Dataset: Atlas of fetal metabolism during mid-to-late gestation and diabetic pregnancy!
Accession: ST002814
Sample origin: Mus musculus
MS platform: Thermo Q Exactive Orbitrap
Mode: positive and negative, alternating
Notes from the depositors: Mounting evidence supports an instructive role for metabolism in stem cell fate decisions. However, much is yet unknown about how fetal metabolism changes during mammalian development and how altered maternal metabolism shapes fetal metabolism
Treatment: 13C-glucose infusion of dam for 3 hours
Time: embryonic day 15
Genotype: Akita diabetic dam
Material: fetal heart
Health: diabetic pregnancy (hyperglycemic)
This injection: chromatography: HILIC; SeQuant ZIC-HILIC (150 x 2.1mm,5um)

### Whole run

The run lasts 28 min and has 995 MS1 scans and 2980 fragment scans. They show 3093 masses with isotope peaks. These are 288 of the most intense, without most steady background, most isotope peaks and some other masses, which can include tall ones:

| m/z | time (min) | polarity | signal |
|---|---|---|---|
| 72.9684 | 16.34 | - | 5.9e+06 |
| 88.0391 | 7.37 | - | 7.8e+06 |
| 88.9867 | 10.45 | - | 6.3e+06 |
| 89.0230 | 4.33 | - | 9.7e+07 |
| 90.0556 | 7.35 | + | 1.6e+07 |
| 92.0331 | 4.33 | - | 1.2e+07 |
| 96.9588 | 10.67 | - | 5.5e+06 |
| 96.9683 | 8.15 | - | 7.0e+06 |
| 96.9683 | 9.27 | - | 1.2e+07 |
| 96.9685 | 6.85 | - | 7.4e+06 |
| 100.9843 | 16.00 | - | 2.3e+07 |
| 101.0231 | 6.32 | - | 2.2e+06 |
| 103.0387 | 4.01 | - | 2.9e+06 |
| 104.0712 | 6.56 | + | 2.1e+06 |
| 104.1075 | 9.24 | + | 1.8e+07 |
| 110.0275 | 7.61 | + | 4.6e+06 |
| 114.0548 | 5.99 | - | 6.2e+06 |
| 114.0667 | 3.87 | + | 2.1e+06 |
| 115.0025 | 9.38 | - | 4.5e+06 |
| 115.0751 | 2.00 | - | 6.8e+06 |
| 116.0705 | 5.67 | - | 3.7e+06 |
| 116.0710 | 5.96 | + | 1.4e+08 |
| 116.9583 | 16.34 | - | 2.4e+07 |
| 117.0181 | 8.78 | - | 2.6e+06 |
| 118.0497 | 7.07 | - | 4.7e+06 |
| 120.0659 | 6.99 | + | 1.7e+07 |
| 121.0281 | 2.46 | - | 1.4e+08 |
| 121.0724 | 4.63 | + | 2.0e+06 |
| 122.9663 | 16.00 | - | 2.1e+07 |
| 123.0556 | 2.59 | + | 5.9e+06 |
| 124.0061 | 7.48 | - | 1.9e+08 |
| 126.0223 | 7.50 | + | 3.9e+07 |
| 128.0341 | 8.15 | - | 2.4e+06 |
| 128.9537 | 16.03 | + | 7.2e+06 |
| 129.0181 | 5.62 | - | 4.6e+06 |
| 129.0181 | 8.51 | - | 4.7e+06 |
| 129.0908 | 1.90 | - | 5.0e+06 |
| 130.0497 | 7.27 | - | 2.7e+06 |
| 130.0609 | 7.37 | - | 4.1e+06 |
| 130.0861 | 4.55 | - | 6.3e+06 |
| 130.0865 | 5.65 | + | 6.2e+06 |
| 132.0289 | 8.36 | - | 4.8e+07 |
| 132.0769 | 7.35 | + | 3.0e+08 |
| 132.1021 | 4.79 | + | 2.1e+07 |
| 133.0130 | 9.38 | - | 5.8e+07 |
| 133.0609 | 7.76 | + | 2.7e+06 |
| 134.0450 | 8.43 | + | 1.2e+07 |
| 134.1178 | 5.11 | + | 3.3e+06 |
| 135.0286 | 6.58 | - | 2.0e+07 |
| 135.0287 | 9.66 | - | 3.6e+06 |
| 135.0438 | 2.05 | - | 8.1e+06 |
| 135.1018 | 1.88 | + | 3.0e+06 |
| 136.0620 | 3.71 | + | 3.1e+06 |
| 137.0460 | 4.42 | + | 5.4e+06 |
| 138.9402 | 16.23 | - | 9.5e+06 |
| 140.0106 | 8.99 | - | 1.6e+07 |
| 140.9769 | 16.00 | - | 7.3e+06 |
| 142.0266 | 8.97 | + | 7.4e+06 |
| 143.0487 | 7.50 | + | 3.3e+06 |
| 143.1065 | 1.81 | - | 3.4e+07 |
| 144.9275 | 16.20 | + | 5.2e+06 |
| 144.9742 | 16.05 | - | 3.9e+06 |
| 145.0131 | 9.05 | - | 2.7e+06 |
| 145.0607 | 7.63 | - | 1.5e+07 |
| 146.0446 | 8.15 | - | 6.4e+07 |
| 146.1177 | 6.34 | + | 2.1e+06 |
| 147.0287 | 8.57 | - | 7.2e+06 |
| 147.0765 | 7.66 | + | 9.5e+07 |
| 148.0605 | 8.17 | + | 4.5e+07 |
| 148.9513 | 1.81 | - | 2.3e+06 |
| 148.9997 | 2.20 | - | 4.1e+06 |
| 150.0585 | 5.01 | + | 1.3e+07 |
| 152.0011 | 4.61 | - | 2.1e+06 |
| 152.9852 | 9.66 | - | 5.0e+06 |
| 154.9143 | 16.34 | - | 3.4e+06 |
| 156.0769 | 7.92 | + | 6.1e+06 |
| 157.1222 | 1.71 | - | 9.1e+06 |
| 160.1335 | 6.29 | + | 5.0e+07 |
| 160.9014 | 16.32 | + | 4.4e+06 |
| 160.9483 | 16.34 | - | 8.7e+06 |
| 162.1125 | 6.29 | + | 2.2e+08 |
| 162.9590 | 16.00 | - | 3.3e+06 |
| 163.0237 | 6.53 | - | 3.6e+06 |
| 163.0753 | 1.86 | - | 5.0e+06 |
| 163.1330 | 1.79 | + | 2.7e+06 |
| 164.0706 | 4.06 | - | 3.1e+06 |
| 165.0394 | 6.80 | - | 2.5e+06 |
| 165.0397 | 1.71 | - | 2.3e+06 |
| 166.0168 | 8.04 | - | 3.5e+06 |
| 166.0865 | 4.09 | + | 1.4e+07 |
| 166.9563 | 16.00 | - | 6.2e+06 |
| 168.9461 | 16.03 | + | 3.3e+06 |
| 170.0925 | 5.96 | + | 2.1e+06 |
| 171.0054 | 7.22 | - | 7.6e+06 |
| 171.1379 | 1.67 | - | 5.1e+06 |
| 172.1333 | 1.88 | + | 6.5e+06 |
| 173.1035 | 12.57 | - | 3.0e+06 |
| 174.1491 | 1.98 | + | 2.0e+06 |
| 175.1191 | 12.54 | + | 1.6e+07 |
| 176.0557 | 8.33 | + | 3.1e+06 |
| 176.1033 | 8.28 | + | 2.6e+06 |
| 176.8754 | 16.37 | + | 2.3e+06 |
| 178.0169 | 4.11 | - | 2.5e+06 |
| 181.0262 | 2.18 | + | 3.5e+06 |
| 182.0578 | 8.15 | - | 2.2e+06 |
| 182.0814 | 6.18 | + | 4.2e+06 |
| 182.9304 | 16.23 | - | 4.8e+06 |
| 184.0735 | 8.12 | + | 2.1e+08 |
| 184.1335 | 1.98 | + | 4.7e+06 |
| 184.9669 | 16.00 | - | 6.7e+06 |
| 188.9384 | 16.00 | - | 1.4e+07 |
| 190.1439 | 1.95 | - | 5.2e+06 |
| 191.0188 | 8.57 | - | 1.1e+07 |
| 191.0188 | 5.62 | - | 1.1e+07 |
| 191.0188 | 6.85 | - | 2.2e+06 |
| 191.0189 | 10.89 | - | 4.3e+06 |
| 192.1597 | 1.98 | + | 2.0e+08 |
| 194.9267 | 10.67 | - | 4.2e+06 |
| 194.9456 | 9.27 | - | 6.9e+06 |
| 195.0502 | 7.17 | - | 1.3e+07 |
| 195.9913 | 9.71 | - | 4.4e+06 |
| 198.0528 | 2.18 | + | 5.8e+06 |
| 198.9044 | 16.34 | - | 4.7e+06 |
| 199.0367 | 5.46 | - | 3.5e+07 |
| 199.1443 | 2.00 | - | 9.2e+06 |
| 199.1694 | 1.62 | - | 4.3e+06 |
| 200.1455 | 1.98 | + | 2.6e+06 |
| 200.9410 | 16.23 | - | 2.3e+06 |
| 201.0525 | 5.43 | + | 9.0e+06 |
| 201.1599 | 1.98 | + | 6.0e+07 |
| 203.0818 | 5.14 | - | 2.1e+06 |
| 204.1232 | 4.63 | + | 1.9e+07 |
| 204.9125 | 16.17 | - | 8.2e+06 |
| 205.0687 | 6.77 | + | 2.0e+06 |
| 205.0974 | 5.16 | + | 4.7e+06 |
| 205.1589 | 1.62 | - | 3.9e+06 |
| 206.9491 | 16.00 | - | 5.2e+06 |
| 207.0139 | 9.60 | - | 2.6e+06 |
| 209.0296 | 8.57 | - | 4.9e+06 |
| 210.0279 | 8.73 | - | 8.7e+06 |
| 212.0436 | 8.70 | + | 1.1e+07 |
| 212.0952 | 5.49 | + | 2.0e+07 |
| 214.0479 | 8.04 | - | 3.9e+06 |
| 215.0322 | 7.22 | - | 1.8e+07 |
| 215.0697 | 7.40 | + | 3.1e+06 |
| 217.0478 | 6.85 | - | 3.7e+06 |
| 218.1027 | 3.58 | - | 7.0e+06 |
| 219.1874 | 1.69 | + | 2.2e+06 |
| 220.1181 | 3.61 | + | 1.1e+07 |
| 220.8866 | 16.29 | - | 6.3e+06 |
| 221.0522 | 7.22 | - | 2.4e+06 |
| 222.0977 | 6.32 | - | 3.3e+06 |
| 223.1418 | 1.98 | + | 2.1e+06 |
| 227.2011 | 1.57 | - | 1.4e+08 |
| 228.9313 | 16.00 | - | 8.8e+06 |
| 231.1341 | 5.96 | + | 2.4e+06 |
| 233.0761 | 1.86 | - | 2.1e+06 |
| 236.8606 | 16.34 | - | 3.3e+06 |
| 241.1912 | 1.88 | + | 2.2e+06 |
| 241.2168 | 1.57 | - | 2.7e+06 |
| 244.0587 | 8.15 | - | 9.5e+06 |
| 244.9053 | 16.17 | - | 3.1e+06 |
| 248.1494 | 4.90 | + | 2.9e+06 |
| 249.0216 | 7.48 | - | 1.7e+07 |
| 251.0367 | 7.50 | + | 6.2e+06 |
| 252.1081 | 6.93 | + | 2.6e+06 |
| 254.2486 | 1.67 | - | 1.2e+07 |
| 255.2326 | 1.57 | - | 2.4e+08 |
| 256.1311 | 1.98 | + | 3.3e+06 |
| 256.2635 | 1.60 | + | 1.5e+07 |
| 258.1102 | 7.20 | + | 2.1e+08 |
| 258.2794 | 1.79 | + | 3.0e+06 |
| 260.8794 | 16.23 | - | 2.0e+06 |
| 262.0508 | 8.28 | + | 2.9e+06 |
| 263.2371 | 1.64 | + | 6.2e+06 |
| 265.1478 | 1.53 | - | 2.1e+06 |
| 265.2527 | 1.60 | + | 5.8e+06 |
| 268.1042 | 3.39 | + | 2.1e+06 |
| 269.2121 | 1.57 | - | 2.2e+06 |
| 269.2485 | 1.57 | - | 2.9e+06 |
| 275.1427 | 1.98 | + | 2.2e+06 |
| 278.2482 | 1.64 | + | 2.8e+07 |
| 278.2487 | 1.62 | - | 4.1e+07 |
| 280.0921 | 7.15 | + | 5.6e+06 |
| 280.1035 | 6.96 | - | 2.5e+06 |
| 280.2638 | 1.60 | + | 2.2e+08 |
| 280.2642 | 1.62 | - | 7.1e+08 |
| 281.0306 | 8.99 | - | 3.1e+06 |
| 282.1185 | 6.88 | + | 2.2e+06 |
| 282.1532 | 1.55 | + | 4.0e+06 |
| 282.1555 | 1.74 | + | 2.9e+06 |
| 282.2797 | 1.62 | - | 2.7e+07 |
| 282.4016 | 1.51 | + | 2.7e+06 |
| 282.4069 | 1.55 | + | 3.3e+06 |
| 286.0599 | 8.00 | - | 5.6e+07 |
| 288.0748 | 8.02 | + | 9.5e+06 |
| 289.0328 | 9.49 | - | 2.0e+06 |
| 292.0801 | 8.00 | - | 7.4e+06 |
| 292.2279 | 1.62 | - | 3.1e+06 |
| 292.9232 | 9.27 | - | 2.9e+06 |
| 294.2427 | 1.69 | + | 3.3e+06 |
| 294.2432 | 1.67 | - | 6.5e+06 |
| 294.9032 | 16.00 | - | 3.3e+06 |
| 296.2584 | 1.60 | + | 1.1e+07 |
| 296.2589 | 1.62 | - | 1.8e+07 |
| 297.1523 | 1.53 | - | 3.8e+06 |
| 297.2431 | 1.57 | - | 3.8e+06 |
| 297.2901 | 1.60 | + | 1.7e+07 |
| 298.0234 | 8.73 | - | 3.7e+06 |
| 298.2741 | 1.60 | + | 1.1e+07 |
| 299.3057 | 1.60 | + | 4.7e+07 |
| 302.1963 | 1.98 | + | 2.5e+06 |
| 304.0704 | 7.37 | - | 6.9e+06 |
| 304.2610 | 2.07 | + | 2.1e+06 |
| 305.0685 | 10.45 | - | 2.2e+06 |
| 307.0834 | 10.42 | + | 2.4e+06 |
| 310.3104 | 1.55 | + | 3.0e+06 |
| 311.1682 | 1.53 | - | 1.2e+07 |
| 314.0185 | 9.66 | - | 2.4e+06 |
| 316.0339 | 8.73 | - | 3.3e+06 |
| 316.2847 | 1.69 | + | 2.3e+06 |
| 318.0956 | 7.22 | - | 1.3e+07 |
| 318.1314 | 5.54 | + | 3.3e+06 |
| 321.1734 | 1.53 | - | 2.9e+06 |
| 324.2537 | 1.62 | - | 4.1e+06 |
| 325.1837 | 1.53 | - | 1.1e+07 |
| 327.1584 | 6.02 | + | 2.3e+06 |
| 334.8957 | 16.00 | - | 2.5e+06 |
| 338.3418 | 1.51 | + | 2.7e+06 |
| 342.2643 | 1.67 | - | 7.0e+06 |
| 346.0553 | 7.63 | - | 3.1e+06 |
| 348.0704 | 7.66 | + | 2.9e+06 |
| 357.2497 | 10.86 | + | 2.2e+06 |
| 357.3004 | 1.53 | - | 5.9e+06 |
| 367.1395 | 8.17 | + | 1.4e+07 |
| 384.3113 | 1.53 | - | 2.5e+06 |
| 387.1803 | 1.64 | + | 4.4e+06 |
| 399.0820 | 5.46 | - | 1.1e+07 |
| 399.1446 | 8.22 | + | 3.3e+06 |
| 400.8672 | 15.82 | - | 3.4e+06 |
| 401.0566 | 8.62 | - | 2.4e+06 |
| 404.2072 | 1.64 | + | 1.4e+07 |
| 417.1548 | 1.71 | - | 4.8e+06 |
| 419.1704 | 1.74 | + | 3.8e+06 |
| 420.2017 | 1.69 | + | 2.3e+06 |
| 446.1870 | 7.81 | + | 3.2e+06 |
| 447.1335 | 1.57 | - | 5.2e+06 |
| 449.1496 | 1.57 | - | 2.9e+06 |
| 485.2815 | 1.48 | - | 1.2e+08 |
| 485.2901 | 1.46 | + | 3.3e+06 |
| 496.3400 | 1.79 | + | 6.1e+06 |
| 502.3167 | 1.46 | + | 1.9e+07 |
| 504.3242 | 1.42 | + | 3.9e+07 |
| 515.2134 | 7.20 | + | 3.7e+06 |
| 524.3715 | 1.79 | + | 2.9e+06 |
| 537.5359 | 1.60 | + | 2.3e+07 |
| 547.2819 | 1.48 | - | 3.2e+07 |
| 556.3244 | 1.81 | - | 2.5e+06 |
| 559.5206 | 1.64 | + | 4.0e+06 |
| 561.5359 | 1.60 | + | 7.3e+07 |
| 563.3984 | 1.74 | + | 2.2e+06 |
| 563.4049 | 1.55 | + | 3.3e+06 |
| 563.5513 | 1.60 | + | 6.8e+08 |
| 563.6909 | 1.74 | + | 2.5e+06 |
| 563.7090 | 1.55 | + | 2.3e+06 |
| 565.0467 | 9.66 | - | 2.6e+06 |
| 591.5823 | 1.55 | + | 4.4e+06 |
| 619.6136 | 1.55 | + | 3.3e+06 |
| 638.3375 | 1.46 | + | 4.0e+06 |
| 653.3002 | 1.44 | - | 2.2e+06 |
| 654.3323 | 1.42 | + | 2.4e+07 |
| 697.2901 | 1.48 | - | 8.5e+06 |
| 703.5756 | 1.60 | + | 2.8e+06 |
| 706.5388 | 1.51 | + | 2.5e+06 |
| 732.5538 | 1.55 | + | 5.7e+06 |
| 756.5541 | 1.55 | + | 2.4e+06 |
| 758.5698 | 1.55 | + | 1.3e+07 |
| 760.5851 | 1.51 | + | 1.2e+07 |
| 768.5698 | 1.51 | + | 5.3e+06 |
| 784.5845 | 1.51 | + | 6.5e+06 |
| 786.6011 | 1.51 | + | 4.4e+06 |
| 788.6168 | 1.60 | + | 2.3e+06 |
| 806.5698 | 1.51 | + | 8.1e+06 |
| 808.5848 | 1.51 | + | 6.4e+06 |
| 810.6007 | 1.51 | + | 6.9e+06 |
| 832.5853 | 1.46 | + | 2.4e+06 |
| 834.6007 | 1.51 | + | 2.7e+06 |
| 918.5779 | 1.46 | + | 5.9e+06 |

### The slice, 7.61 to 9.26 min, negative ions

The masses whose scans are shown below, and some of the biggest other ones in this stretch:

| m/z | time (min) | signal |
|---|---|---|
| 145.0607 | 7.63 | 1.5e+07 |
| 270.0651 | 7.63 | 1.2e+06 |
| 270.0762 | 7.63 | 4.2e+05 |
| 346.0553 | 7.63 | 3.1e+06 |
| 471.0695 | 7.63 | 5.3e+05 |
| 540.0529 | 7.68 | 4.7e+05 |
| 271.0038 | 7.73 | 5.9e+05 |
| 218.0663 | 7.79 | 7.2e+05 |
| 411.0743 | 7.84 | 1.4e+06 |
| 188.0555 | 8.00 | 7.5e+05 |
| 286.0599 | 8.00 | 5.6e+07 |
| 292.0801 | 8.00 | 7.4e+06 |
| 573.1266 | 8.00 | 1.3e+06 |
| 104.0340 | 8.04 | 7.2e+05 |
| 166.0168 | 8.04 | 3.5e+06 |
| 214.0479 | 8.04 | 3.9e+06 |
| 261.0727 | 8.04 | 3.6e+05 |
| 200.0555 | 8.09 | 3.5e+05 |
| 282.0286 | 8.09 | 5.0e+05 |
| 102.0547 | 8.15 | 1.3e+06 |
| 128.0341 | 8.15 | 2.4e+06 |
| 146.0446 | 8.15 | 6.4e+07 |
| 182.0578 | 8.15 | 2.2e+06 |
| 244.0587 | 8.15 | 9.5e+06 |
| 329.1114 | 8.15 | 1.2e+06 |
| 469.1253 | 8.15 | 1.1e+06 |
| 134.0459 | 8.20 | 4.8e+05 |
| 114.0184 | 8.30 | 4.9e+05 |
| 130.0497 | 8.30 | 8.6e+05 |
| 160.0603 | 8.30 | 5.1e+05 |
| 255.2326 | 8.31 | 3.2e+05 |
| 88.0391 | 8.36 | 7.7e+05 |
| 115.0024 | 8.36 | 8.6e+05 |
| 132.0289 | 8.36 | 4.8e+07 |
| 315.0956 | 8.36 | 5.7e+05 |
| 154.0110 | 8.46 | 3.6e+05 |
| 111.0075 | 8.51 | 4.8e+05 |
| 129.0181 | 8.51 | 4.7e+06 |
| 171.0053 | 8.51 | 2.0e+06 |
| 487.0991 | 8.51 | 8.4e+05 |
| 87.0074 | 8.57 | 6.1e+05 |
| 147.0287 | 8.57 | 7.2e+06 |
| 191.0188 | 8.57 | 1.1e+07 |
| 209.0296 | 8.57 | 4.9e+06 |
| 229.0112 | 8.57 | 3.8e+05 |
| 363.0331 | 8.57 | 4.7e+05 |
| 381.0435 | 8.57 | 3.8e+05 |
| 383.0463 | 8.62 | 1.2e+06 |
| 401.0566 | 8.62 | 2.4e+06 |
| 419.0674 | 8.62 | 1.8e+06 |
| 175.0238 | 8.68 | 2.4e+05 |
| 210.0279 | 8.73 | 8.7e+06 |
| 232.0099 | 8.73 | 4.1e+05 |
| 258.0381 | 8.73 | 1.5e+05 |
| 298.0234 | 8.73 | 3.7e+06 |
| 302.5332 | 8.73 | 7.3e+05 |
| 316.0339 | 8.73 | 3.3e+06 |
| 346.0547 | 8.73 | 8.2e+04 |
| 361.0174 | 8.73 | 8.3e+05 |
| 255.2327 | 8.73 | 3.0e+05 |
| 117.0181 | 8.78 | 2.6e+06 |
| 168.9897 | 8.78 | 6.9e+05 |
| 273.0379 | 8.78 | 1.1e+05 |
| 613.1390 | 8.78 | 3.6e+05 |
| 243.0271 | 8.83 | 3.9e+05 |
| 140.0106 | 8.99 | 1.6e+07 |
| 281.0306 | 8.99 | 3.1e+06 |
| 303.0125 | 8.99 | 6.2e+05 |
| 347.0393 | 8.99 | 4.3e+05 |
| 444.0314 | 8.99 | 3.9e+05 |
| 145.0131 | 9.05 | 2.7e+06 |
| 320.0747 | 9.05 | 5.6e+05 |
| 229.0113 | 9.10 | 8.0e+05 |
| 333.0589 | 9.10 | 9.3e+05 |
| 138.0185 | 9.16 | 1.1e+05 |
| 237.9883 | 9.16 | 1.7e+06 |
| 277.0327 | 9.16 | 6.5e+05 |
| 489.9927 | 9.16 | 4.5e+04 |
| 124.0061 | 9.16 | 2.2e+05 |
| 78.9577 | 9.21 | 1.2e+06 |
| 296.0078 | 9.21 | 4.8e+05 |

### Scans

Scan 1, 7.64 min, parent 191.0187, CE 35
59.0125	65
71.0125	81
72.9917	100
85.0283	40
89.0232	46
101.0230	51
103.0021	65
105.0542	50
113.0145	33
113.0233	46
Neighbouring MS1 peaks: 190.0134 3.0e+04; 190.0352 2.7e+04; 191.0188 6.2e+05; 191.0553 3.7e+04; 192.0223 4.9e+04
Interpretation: Ion formula probably C6H7O7-.

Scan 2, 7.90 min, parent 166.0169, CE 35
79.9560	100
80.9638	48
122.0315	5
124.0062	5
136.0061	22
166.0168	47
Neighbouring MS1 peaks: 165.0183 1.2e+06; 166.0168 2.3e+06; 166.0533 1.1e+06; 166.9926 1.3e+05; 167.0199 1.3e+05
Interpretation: Ion formula probably C4H8NO4S-. This spectrum alone may not be enough to confirm it.

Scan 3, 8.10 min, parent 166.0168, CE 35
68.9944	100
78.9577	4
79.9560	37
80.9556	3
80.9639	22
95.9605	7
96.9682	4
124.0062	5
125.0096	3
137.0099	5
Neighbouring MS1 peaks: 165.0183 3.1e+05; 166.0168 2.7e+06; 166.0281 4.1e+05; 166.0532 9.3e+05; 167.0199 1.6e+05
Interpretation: Composition C4H8NO4S-; not identified further. A better scan would help confirm this. Much of the strong signal is not assigned to this ion.

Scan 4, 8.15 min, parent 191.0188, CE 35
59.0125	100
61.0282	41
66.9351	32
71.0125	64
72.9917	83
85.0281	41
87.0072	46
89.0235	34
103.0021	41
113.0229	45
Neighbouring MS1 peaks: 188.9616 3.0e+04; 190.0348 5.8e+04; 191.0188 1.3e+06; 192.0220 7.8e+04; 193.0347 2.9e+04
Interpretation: Ion formula probably C6H7O7-.

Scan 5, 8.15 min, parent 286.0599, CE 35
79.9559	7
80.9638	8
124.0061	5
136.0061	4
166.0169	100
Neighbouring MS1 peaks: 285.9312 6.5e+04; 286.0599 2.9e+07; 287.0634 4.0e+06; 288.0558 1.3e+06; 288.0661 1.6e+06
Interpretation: Likely formula C8H17NO8S ([M-H]-, ion C8H16NO8S-).

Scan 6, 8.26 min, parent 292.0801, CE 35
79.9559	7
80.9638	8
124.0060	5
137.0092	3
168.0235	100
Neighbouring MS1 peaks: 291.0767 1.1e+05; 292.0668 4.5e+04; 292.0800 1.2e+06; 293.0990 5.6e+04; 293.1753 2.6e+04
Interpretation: Tentative formulas, best first: C10H18N3O3S2-, score 0.10. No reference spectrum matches.

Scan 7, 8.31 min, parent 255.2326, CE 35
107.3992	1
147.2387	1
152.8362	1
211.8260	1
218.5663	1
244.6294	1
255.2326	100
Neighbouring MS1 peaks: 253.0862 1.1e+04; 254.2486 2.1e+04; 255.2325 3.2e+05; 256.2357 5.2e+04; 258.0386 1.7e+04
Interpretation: Ion formula probably C16H31O2-. A better scan would help confirm this.

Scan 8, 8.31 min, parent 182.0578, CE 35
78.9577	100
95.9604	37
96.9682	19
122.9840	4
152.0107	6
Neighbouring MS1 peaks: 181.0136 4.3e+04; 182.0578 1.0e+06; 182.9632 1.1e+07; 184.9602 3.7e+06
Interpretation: Reads as inorganic or metal-containing ion. Estimated probability 0.80.

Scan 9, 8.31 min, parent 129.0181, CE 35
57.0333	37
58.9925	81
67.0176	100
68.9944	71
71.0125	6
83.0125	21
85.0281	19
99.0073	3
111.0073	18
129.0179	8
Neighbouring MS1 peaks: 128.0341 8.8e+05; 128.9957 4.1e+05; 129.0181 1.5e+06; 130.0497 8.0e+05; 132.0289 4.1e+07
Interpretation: Losses from the precursor: H2O to 111.0073, CO2 to 85.0281, CH2O2 to 83.0125. Formula: undetermined. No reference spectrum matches.

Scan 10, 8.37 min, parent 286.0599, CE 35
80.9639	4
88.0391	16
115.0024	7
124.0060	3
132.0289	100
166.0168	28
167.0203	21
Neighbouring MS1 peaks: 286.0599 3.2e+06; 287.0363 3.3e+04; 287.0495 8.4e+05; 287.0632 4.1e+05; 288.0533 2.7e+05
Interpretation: Ion formula probably C8H16NO8S-. A better scan would help confirm this.

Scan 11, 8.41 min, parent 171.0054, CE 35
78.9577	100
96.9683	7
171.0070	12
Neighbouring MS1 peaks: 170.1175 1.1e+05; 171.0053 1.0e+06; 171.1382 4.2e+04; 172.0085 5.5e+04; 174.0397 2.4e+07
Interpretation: Likely formula C3H9O6P ([M-H]-, ion C3H8O6P-).

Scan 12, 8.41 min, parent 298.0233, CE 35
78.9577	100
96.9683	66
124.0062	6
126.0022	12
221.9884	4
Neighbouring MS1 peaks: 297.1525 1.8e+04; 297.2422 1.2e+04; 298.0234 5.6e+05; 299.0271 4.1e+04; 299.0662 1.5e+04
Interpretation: Reads as inorganic or metal-containing ion. Estimated probability 0.80.

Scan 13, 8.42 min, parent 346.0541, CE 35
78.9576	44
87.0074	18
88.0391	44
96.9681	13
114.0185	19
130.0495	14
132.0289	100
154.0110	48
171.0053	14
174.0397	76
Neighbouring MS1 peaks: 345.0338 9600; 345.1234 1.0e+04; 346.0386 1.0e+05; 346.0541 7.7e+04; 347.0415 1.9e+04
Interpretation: Composition C10H13N5O7P-; not identified further. Estimated probability 0.90. Likely class: Purine nucleotides. A better scan would help confirm this. The spectrum may be mixed.
Assigned peaks:
- m/z 174.0397 C4H6N4O4-•

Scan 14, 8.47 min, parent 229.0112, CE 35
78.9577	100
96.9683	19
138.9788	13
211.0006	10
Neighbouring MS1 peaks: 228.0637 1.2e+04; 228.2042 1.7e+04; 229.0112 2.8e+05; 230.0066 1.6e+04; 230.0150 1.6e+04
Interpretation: Ion formula probably C5H10O8P-. This ion alone may not settle the call.

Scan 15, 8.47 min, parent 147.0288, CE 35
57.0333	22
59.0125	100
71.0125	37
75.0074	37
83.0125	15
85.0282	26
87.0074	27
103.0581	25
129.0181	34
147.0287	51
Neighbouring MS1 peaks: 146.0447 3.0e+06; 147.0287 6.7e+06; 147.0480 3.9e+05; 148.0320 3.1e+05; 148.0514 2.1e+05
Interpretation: Losses from the precursor: H2O to 129.0181, C2H4O2 to 87.0074, CH2O2 + H2O to 83.0125. Formula: undetermined. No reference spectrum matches.

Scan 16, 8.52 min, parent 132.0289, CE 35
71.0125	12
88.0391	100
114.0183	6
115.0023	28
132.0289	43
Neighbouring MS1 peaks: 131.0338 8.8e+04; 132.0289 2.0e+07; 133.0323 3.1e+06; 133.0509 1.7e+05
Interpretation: Losses from the precursor: NH3 to 115.0023, CO2 to 88.0391. Formula: undetermined. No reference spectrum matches.

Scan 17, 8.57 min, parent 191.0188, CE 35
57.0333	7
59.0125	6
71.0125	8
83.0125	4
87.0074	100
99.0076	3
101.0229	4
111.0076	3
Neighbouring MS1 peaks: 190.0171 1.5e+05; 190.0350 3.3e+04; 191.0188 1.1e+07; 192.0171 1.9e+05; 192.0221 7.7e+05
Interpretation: Likely formula C6H8O7 ([M-H]-, ion C6H7O7-).

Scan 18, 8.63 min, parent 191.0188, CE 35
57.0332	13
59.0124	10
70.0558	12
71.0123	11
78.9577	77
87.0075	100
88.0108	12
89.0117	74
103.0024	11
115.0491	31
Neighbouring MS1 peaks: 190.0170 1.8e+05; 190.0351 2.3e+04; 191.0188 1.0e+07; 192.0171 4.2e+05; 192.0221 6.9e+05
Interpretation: Likely formula C6H8O7 ([M-H]-, ion C6H7O7-). Much of the strong signal is not assigned to this ion.

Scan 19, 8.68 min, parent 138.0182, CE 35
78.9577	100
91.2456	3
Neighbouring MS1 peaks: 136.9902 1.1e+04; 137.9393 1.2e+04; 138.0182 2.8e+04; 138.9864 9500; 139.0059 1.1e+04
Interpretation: Reads as inorganic or metal-containing ion. Estimated probability 0.80.

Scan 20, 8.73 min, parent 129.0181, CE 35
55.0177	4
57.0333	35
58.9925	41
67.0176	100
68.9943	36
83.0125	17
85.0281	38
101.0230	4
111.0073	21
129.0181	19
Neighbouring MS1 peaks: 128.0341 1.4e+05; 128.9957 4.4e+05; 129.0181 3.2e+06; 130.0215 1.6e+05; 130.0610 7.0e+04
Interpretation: Losses from the precursor: H2O to 111.0073, CO2 to 85.0281, CH2O2 to 83.0125. Formula: undetermined. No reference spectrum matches.

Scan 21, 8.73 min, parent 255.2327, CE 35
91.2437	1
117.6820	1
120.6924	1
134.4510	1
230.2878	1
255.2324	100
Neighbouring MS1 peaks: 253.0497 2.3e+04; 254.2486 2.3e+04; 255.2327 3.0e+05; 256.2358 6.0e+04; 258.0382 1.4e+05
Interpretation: Ion formula probably C16H31O2-. A better scan would help confirm this.

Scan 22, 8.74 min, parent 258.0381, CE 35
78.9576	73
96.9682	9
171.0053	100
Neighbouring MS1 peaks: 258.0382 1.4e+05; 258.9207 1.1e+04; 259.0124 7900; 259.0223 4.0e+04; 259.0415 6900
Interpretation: Ion formula probably C6H13NO8P-. A better scan would help confirm this.

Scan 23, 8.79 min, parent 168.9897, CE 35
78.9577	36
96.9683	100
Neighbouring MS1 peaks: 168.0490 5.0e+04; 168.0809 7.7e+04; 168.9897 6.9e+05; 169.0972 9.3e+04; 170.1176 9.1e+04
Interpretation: Likely Dihydroxyacetone phosphate, O=C(CO)COP(=O)(O)O (C3H7O6P, [M-H]-).

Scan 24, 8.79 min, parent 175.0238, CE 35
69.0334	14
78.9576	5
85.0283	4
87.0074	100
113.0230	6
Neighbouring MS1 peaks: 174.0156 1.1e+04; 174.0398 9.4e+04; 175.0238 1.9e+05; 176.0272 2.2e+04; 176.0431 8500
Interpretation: Composition C6H7O6-; not identified further.

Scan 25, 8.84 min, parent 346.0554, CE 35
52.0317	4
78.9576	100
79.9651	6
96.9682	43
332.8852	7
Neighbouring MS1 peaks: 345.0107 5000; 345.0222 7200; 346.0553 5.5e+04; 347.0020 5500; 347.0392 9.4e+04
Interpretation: Ion formula probably C10H13N5O7P-.

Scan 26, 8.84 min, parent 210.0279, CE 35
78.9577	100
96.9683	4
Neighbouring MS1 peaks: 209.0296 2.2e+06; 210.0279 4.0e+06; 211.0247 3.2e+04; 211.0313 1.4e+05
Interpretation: Composition C4H9N3O5P-; not identified further. A better scan would help confirm this.

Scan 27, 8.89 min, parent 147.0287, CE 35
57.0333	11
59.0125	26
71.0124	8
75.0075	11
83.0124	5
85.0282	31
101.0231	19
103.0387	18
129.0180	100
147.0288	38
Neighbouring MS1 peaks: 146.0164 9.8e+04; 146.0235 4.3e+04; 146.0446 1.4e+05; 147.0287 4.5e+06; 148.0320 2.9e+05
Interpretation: Composition C5H7O5-; not identified further.

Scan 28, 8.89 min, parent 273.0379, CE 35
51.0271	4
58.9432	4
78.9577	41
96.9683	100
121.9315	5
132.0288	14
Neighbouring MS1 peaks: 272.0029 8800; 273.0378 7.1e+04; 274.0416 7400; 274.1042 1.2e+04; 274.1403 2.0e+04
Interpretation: Composition C7H14O9P-; not identified further. A better scan would help confirm this.

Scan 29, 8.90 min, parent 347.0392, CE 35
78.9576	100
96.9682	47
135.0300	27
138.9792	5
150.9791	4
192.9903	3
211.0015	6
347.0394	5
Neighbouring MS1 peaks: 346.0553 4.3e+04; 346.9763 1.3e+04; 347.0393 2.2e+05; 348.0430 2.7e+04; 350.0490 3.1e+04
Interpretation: Ion formula probably C10H12N4O8P-. A better scan would help confirm this.

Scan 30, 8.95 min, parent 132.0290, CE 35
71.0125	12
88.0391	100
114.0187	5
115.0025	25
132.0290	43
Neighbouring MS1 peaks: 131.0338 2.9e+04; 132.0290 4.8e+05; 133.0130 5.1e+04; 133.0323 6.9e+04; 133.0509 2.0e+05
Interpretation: Losses from the precursor: NH3 to 115.0025, CO2 to 88.0391. Formula: undetermined. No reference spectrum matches.

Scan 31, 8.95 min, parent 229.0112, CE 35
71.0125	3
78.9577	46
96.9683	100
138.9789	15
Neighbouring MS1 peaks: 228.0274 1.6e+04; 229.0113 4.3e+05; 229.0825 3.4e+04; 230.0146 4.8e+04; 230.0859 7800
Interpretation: Composition C5H10O8P-; not identified further. A better scan would help confirm this.

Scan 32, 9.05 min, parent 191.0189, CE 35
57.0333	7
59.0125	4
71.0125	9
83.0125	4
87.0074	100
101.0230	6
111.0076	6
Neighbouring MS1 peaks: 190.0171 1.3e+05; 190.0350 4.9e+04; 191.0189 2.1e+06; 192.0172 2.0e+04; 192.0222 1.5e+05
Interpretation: Composition C6H7O7-; not identified further.

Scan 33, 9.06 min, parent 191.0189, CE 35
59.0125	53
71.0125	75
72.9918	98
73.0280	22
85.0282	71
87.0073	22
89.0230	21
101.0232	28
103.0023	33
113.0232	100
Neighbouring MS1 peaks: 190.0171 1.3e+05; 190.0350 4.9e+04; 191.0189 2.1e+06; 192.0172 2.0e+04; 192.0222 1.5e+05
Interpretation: Ion formula probably C6H7O7-.

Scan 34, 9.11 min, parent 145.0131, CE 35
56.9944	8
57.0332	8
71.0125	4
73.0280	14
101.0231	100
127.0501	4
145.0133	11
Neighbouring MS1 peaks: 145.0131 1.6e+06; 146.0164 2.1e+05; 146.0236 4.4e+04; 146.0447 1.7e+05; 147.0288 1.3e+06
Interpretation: Likely Alpha-ketoglutaric acid, O=C(O)CCC(=O)C(=O)O (C5H6O5, [M-H]-).

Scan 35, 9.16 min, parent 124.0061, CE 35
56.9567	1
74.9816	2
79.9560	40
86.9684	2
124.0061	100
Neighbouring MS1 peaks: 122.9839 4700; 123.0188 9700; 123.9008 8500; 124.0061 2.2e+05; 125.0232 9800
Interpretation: Reads as inorganic or metal-containing ion. A better scan would help confirm this. Estimated probability 0.76.

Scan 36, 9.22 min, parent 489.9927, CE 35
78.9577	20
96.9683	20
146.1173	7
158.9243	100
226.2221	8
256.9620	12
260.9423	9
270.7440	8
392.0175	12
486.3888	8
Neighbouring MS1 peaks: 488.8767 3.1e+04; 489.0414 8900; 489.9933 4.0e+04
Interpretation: [M-H]- of C10H16N5O12P3; best candidate, uncertain: Deoxyadenosine triphosphate, Nc1ncnc2c1ncn2C1CC(O)C(COP(=O)(O)OP(=O)(O)OP(=O)(O)O)O1. Much of the strong signal is not assigned to this ion.

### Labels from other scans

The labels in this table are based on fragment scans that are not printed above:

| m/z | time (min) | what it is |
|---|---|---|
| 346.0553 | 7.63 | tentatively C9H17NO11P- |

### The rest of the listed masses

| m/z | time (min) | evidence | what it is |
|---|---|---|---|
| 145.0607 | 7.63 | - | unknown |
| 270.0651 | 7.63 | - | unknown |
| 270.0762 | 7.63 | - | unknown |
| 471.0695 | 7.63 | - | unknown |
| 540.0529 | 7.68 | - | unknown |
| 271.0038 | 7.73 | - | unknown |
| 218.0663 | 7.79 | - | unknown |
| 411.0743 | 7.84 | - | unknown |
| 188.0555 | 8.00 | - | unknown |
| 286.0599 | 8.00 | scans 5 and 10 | probably C8H17NO8S [M-H]- |
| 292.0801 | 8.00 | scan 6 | unknown |
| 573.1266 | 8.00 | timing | probably [2M-H]- of the molecule that gives 286.0599 (C8H17NO8S) |
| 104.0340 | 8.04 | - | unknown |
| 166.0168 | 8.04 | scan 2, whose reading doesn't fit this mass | unknown |
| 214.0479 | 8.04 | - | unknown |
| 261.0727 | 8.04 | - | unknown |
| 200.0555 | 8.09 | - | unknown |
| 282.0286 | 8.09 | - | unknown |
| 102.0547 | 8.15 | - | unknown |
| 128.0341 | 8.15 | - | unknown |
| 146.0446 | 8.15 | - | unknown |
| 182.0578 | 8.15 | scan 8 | probably an inorganic or metal-containing ion |
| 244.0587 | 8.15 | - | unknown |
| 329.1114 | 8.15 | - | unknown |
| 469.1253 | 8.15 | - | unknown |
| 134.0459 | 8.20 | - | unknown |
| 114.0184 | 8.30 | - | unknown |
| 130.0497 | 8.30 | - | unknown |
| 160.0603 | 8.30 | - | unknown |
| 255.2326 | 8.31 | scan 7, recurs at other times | tentatively C16H31O2- (perhaps background, or a peak's tail) |
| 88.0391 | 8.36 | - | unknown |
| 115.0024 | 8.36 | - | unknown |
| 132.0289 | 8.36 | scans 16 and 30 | unknown |
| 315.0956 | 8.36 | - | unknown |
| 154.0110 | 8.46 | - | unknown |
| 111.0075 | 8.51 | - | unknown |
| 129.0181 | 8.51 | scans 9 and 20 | unknown |
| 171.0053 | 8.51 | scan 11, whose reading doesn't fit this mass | unknown |
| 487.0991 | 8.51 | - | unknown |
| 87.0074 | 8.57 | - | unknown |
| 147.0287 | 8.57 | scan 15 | unknown |
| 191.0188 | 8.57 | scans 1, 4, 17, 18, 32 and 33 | probably C6H8O7 [M-H]- |
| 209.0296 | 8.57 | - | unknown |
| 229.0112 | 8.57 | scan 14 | tentatively C5H10O8P- |
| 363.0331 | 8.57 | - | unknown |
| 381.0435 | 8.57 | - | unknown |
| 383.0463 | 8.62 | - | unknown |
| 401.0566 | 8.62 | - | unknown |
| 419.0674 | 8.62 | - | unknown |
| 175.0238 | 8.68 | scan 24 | probably C6H7O6- |
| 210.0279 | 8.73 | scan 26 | probably C4H9N3O5P- |
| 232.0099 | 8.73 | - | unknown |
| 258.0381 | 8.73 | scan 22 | tentatively C6H13NO8P- |
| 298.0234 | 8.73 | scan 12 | probably an inorganic or metal-containing ion |
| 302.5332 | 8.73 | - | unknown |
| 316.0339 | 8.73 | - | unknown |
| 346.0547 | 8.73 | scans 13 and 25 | probably C10H13N5O7P- (the spectrum may be mixed) |
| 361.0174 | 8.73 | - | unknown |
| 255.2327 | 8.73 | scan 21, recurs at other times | tentatively C16H31O2- (perhaps background, or a peak's tail) |
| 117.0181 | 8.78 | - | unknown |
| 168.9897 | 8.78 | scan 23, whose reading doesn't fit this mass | unknown |
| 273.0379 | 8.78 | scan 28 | probably C7H14O9P- |
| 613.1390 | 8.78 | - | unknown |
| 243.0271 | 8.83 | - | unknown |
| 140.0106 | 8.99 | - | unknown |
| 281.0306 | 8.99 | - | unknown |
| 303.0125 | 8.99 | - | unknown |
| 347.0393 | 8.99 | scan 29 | tentatively C10H12N4O8P- |
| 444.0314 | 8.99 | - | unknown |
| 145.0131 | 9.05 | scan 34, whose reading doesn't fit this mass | unknown |
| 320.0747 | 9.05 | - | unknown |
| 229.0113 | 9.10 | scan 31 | probably C5H10O8P- |
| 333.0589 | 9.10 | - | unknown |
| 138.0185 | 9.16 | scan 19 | probably an inorganic or metal-containing ion |
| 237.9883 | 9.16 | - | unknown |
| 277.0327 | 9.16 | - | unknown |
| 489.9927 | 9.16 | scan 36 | tentatively Deoxyadenosine triphosphate, C10H16N5O12P3 [M-H]- (the spectrum may be mixed) |
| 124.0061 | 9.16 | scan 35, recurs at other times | probably an inorganic or metal-containing ion (perhaps background, or a peak's tail) |
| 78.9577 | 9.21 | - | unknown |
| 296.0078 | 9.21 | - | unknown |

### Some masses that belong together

- At 8.00 min, 2 masses probably come from one molecule, C8H17NO8S: 286.0599 [M-H]- and 573.1266 [2M-H]-.